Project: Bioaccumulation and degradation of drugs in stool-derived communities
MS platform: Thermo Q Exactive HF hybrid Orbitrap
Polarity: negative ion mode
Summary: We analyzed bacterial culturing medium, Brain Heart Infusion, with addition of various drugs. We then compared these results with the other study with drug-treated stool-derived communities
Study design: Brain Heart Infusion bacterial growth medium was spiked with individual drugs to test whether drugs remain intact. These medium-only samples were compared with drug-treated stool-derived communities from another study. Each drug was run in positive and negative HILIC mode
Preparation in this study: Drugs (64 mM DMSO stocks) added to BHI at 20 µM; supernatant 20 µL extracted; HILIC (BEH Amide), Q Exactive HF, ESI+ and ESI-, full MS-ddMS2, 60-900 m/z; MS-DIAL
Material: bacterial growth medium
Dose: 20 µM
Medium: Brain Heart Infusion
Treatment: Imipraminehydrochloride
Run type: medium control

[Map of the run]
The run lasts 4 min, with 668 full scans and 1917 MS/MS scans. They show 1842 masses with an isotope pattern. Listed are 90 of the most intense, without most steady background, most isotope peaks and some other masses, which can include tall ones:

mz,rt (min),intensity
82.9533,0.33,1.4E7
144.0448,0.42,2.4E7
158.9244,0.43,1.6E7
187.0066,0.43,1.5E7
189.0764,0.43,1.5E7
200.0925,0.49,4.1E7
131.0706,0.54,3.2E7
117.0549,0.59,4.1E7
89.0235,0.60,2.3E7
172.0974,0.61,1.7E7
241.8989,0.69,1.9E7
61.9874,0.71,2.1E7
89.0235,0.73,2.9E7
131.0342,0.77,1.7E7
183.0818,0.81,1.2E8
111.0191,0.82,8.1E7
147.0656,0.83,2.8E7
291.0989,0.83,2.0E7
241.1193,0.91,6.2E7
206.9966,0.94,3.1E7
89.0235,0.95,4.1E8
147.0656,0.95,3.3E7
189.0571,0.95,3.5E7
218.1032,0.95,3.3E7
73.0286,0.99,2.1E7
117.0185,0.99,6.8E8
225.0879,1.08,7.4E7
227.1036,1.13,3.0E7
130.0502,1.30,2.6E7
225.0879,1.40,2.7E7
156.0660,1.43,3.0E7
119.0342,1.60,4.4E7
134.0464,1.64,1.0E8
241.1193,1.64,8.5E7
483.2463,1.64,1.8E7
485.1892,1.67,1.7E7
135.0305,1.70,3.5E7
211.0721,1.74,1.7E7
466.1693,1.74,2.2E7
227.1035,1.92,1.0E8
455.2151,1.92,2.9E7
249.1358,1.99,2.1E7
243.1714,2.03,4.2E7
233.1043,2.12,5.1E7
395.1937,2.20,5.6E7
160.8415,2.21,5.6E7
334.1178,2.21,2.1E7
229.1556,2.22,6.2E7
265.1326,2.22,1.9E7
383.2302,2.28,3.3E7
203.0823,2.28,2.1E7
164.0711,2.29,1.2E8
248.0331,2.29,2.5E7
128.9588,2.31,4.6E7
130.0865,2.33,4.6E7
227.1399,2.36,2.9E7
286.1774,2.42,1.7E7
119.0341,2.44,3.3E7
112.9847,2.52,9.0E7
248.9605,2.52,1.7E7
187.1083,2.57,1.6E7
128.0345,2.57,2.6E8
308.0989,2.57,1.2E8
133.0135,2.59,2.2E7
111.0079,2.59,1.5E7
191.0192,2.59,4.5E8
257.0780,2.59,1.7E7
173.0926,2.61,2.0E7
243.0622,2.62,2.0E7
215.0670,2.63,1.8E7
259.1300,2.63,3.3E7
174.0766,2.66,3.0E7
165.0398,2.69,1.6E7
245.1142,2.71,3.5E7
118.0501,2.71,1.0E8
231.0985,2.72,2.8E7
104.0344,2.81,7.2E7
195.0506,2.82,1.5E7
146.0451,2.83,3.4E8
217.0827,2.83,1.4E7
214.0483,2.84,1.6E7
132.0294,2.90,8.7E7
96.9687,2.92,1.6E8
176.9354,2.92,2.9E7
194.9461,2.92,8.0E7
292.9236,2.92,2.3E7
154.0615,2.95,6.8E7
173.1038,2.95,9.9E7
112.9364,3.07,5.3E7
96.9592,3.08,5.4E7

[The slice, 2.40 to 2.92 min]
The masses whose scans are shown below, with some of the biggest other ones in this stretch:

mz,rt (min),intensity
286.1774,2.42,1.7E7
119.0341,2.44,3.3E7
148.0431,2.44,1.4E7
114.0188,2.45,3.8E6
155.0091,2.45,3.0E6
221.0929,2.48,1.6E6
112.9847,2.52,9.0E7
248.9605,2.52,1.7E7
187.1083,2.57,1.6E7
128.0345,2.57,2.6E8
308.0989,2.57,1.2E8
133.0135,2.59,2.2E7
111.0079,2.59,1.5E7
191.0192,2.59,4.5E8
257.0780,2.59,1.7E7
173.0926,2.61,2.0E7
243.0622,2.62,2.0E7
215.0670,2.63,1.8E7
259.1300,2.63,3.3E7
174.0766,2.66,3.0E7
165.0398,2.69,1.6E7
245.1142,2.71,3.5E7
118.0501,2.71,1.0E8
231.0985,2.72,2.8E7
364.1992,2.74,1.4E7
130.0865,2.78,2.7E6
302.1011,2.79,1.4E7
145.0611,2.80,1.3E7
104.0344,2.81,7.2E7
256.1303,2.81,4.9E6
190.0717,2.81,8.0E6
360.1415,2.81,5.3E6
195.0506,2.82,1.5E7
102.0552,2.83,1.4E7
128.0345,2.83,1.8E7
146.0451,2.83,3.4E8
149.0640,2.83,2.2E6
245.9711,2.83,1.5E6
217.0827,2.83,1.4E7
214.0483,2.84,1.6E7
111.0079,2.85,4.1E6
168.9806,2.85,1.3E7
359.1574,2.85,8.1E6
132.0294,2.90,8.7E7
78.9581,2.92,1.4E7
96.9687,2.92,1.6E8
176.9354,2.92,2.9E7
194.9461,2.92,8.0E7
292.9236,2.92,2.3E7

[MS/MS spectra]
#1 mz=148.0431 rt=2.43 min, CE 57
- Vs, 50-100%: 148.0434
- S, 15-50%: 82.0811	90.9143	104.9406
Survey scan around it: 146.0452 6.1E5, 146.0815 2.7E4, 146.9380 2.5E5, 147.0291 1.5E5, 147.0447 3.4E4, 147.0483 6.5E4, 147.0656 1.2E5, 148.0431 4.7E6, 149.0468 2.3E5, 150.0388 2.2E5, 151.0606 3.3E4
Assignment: Tentative composition C5H10NO2S-. Some main peaks are unassigned, so the spectrum may be mixed.

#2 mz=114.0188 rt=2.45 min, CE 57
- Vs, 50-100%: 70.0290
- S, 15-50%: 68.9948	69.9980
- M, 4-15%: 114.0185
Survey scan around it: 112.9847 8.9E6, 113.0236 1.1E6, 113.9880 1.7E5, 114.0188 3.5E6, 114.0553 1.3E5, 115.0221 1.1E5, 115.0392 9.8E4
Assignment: Mass differences fit CO2 to 70.0290. C4H4NO3-; most likely C4H5NO3 as [M-H]-. No structure assigned.
Candidates for C4H5NO3 [M-H]-, with the chance of each:
Maleamic acid, NC(=O)C=CC(=O)O: 37%
4-hydroxyiminobut-2-enoic acid, O=C(O)C=CC=NO: 5%
4-oxoazetidine-2-carboxylic acid, O=C1CC(C(=O)O)N1: 5%
none of these: 53%

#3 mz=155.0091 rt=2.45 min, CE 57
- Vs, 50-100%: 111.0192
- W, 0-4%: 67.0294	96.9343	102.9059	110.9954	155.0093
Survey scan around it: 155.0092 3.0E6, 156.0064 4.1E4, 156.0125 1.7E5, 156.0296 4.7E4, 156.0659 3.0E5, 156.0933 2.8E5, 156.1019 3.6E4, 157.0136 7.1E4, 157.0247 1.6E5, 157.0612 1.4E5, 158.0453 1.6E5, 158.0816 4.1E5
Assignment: Mass differences fit CO2 to 111.0192. [M-H]- of C5H4N2O4, probably Orotic acid, O=C(O)c1cc(O)nc(O)n1.
Candidates for C5H4N2O4 [M-H]-, with the chance of each:
Orotic acid, O=C(O)c1cc(O)nc(O)n1: 73%
none of these: 27%

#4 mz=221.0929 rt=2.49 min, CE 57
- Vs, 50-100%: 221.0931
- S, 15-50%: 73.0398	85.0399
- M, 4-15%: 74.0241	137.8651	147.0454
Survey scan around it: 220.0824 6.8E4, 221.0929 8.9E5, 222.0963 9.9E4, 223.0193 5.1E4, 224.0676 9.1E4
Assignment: Composition C11H13N2O3-; not identified further.

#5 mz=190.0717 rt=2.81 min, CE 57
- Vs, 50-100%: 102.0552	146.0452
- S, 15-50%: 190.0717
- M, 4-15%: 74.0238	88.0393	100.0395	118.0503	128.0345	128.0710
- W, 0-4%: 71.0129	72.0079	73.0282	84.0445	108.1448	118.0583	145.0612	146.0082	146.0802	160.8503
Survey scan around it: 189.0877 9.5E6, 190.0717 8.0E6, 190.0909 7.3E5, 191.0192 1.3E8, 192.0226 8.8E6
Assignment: Tentatively N-lactoylthreonine, CC(O)C(=O)NC(C(=O)O)C(C)O (C7H13NO5, [M-H]-).
Candidates for C7H13NO5 [M-H]-, with the chance of each:
N-lactoylthreonine, CC(O)C(=O)NC(C(=O)O)C(C)O: 65%
none of these: 35%

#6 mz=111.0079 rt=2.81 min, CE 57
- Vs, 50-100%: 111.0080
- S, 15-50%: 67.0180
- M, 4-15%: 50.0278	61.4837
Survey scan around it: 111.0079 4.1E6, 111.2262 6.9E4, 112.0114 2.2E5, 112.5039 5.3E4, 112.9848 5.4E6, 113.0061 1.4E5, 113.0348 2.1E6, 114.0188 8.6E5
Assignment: Mass differences fit CO2 to 67.0180. C5H3O3-; most likely C5H4O3 as [M-H]-. No structure assigned.
Candidates for C5H4O3 [M-H]-, with the chance of each:
3-Furoic acid, O=C(O)c1ccoc1: 12%
2-Furoic acid, O=C(O)c1ccco1: 6%
4-hydroxy-5-methylidenefuran-2-one, C=C1OC(=O)C=C1O: 4%
none of these: 78%

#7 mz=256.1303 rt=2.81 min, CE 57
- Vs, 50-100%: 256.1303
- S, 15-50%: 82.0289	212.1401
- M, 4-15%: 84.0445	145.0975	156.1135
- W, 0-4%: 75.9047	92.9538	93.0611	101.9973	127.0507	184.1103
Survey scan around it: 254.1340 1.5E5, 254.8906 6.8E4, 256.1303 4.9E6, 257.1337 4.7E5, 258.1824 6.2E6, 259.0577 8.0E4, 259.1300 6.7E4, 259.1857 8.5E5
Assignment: Mass differences fit CO2 to 212.1401. Likely PyroGlu-Lys, NCCCCC(NC(=O)C1CCC(=O)N1)C(=O)O or a close isomer (C11H19N3O4, [M-H]-). Likely class: Carboxylic acids and derivatives.

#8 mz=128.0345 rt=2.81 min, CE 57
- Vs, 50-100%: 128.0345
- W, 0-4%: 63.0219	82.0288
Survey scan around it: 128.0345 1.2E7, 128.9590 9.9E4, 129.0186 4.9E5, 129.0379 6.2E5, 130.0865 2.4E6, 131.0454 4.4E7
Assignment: Mass differences fit CH2O2 to 82.0288. Composition C5H6NO3-; not identified further. This scan alone may not settle the call.

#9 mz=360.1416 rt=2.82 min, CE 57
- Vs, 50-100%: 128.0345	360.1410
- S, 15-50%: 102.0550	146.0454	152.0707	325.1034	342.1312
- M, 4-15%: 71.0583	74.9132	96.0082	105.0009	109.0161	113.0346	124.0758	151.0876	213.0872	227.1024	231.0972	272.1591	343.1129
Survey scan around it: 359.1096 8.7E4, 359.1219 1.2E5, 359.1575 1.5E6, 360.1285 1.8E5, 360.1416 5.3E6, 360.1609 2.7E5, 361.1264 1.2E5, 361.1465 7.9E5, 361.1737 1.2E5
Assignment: Mass differences fit NH3 to 343.1129, H2O to 342.1312, H2O + NH3 to 325.1034, C5H7NO3 to 231.0972. [M-H]- of C14H23N3O8; a weak lead is Asp-Val-Glu, CC(C)C(NC(=O)C(N)CC(=O)O)C(=O)NC(CCC(=O)O)C(=O)O or something close to it.

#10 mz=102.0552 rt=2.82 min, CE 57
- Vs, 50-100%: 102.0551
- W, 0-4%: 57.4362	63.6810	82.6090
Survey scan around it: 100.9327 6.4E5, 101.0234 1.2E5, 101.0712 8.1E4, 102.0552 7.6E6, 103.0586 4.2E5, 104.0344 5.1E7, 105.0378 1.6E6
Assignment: Comes out with scan 5, which has this ion among its fragments, so it may be a piece broken off in the ion source. Going by this scan only: Composition C4H8NO2-; not identified further. May be an in-source fragment.

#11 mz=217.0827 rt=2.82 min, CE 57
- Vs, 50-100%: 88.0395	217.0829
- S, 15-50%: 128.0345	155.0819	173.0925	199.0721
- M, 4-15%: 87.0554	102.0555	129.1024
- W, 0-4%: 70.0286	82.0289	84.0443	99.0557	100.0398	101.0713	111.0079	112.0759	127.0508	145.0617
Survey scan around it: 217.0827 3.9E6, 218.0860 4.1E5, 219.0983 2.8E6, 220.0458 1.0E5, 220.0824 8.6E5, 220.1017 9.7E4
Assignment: Mass differences fit H2O to 199.0721, CO2 to 173.0925, C5H7NO3 to 88.0395. Likely Alanine glutamate, CC(N)C(=O)NC(CCC(=O)O)C(=O)O or a close isomer (C8H14N2O5, [M-H]-).

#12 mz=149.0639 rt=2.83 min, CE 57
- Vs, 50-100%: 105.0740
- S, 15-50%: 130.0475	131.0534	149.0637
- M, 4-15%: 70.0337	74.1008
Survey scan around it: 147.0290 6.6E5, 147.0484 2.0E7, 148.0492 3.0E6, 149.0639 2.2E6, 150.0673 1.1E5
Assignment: Mass differences fit H2O to 131.0534, CO2 to 105.0740. Tentative composition C6H13O2S-. This scan alone may not settle the call.

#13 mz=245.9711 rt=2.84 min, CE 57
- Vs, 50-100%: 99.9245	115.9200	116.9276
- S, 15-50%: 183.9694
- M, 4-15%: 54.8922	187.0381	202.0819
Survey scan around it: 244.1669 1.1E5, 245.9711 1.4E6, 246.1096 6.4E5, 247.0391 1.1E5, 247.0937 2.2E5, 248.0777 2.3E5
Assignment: Reads as inorganic or metal-containing ion.

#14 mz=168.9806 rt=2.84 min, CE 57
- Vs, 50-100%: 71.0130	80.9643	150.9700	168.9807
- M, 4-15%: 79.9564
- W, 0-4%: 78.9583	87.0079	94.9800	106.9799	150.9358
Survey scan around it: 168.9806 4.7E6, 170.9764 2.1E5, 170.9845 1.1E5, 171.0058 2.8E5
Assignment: Mass differences fit H2O to 150.9700. [M-H]- of C3H6O6S, probably 3-sulfolactic acid, O=C(O)C(O)CS(=O)(=O)O.
Candidates for C3H6O6S [M-H]-, with the chance of each:
3-sulfolactic acid, O=C(O)C(O)CS(=O)(=O)O: 77%
none of these: 23%

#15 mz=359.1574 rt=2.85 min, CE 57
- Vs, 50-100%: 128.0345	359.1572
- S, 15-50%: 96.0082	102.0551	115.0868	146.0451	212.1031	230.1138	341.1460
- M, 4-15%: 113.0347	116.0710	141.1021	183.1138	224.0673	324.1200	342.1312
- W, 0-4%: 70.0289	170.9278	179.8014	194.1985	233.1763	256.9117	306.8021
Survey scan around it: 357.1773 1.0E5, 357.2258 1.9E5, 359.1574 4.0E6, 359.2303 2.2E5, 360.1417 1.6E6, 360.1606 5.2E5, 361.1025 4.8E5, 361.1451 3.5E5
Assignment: Mass differences fit NH3 to 342.1312, H2O to 341.1460, H2O + NH3 to 324.1200, C5H7NO3 to 230.1138. [M-H]- of C14H24N4O7; a weak lead is Val-Asn-Glu, CC(C)C(N)C(=O)NC(CC(N)=O)C(=O)NC(CCC(=O)O)C(=O)O or something close to it.

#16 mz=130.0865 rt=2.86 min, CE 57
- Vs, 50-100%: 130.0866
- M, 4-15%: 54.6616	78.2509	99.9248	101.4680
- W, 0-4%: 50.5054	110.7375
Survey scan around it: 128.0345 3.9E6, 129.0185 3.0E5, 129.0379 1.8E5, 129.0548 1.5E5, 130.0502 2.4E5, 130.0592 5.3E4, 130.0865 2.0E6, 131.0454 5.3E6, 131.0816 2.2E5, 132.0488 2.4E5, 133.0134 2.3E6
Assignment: Tentative composition C6H12NO2-. This scan alone may not settle the call.

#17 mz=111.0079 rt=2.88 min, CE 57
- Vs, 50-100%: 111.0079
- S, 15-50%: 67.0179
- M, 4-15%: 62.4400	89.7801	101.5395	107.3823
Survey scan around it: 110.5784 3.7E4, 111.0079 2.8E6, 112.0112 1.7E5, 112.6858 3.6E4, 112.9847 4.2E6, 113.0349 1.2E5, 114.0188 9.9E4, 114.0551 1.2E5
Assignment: Mass differences fit CO2 to 67.0179. Composition C5H3O3-; not identified further. This scan alone may not settle the call.

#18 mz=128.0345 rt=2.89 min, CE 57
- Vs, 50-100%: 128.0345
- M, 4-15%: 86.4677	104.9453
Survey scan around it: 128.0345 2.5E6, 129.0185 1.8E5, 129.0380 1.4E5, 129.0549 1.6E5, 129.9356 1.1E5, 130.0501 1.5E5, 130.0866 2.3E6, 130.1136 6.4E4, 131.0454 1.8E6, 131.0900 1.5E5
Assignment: Appears at about the same time as scan 11, which has this ion among its fragments, so it may be a piece broken off in the ion source. From this scan alone: Composition C5H6NO3-; not identified further. This scan alone may not settle the call.

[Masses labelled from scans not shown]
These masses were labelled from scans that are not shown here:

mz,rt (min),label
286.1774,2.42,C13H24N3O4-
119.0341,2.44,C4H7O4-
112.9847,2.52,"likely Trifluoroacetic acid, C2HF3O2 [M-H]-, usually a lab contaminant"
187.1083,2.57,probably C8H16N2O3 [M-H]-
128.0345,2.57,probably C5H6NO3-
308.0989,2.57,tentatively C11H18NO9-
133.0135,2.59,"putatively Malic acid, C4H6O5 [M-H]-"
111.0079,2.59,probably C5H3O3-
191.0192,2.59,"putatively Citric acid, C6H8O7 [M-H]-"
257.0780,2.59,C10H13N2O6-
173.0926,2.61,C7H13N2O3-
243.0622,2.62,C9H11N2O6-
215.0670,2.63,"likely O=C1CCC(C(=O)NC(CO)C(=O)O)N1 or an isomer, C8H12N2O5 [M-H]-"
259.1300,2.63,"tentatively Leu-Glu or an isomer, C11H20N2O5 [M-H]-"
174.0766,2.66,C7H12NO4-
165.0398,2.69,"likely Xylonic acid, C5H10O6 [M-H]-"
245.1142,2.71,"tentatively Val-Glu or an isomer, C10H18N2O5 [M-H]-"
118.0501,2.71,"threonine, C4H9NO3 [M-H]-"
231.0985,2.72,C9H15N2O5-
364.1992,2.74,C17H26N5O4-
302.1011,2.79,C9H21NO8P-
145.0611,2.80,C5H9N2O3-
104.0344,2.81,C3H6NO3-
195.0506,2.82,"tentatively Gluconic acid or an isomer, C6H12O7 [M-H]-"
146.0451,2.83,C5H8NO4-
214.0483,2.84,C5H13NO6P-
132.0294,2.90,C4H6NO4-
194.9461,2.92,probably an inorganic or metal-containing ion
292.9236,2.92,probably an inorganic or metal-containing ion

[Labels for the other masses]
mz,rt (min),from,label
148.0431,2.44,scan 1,tentatively C5H10NO2S- (the spectrum may be mixed)
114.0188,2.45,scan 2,probably C4H5NO3 [M-H]-
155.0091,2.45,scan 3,"likely Orotic acid, C5H4N2O4 [M-H]-"
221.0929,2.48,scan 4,C11H13N2O3-
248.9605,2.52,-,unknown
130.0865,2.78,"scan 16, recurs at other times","tentatively C6H12NO2- (perhaps background, or a peak's tail)"
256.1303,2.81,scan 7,"likely PyroGlu-Lys or an isomer, C11H19N3O4 [M-H]-"
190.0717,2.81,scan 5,"tentatively N-lactoylthreonine, C7H13NO5 [M-H]-"
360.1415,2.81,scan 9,"tentatively Asp-Val-Glu or an isomer, C14H23N3O8 [M-H]-"
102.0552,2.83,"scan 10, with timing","C4H8NO2-, probably an in-source fragment of the molecule that gives 190.0717 (tentatively N-lactoylthreonine)"
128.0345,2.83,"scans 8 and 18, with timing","C5H6NO3-, probably an in-source fragment of the molecule that gives 217.0827 (likely Alanine glutamate or an isomer)"
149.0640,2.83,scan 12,tentatively C6H13O2S-
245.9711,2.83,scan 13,probably an inorganic or metal-containing ion
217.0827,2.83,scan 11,"likely Alanine glutamate or an isomer, C8H14N2O5 [M-H]-"
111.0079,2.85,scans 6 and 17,probably C5H4O3 [M-H]-
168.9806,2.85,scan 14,"likely 3-sulfolactic acid, C3H6O6S [M-H]-"
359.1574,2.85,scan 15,"tentatively Val-Asn-Glu or an isomer, C14H24N4O7 [M-H]-"
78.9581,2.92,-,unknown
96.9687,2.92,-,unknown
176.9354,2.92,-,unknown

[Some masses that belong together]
- At 2.81 min, 2 masses probably come from one molecule, tentatively N-lactoylthreonine (C7H13NO5): 190.0717 [M-H]- and 102.0552 fragment.
- At 2.83 min, 2 masses probably come from one molecule, likely Alanine glutamate or an isomer (C8H14N2O5): 217.0827 [M-H]- and 128.0345 fragment.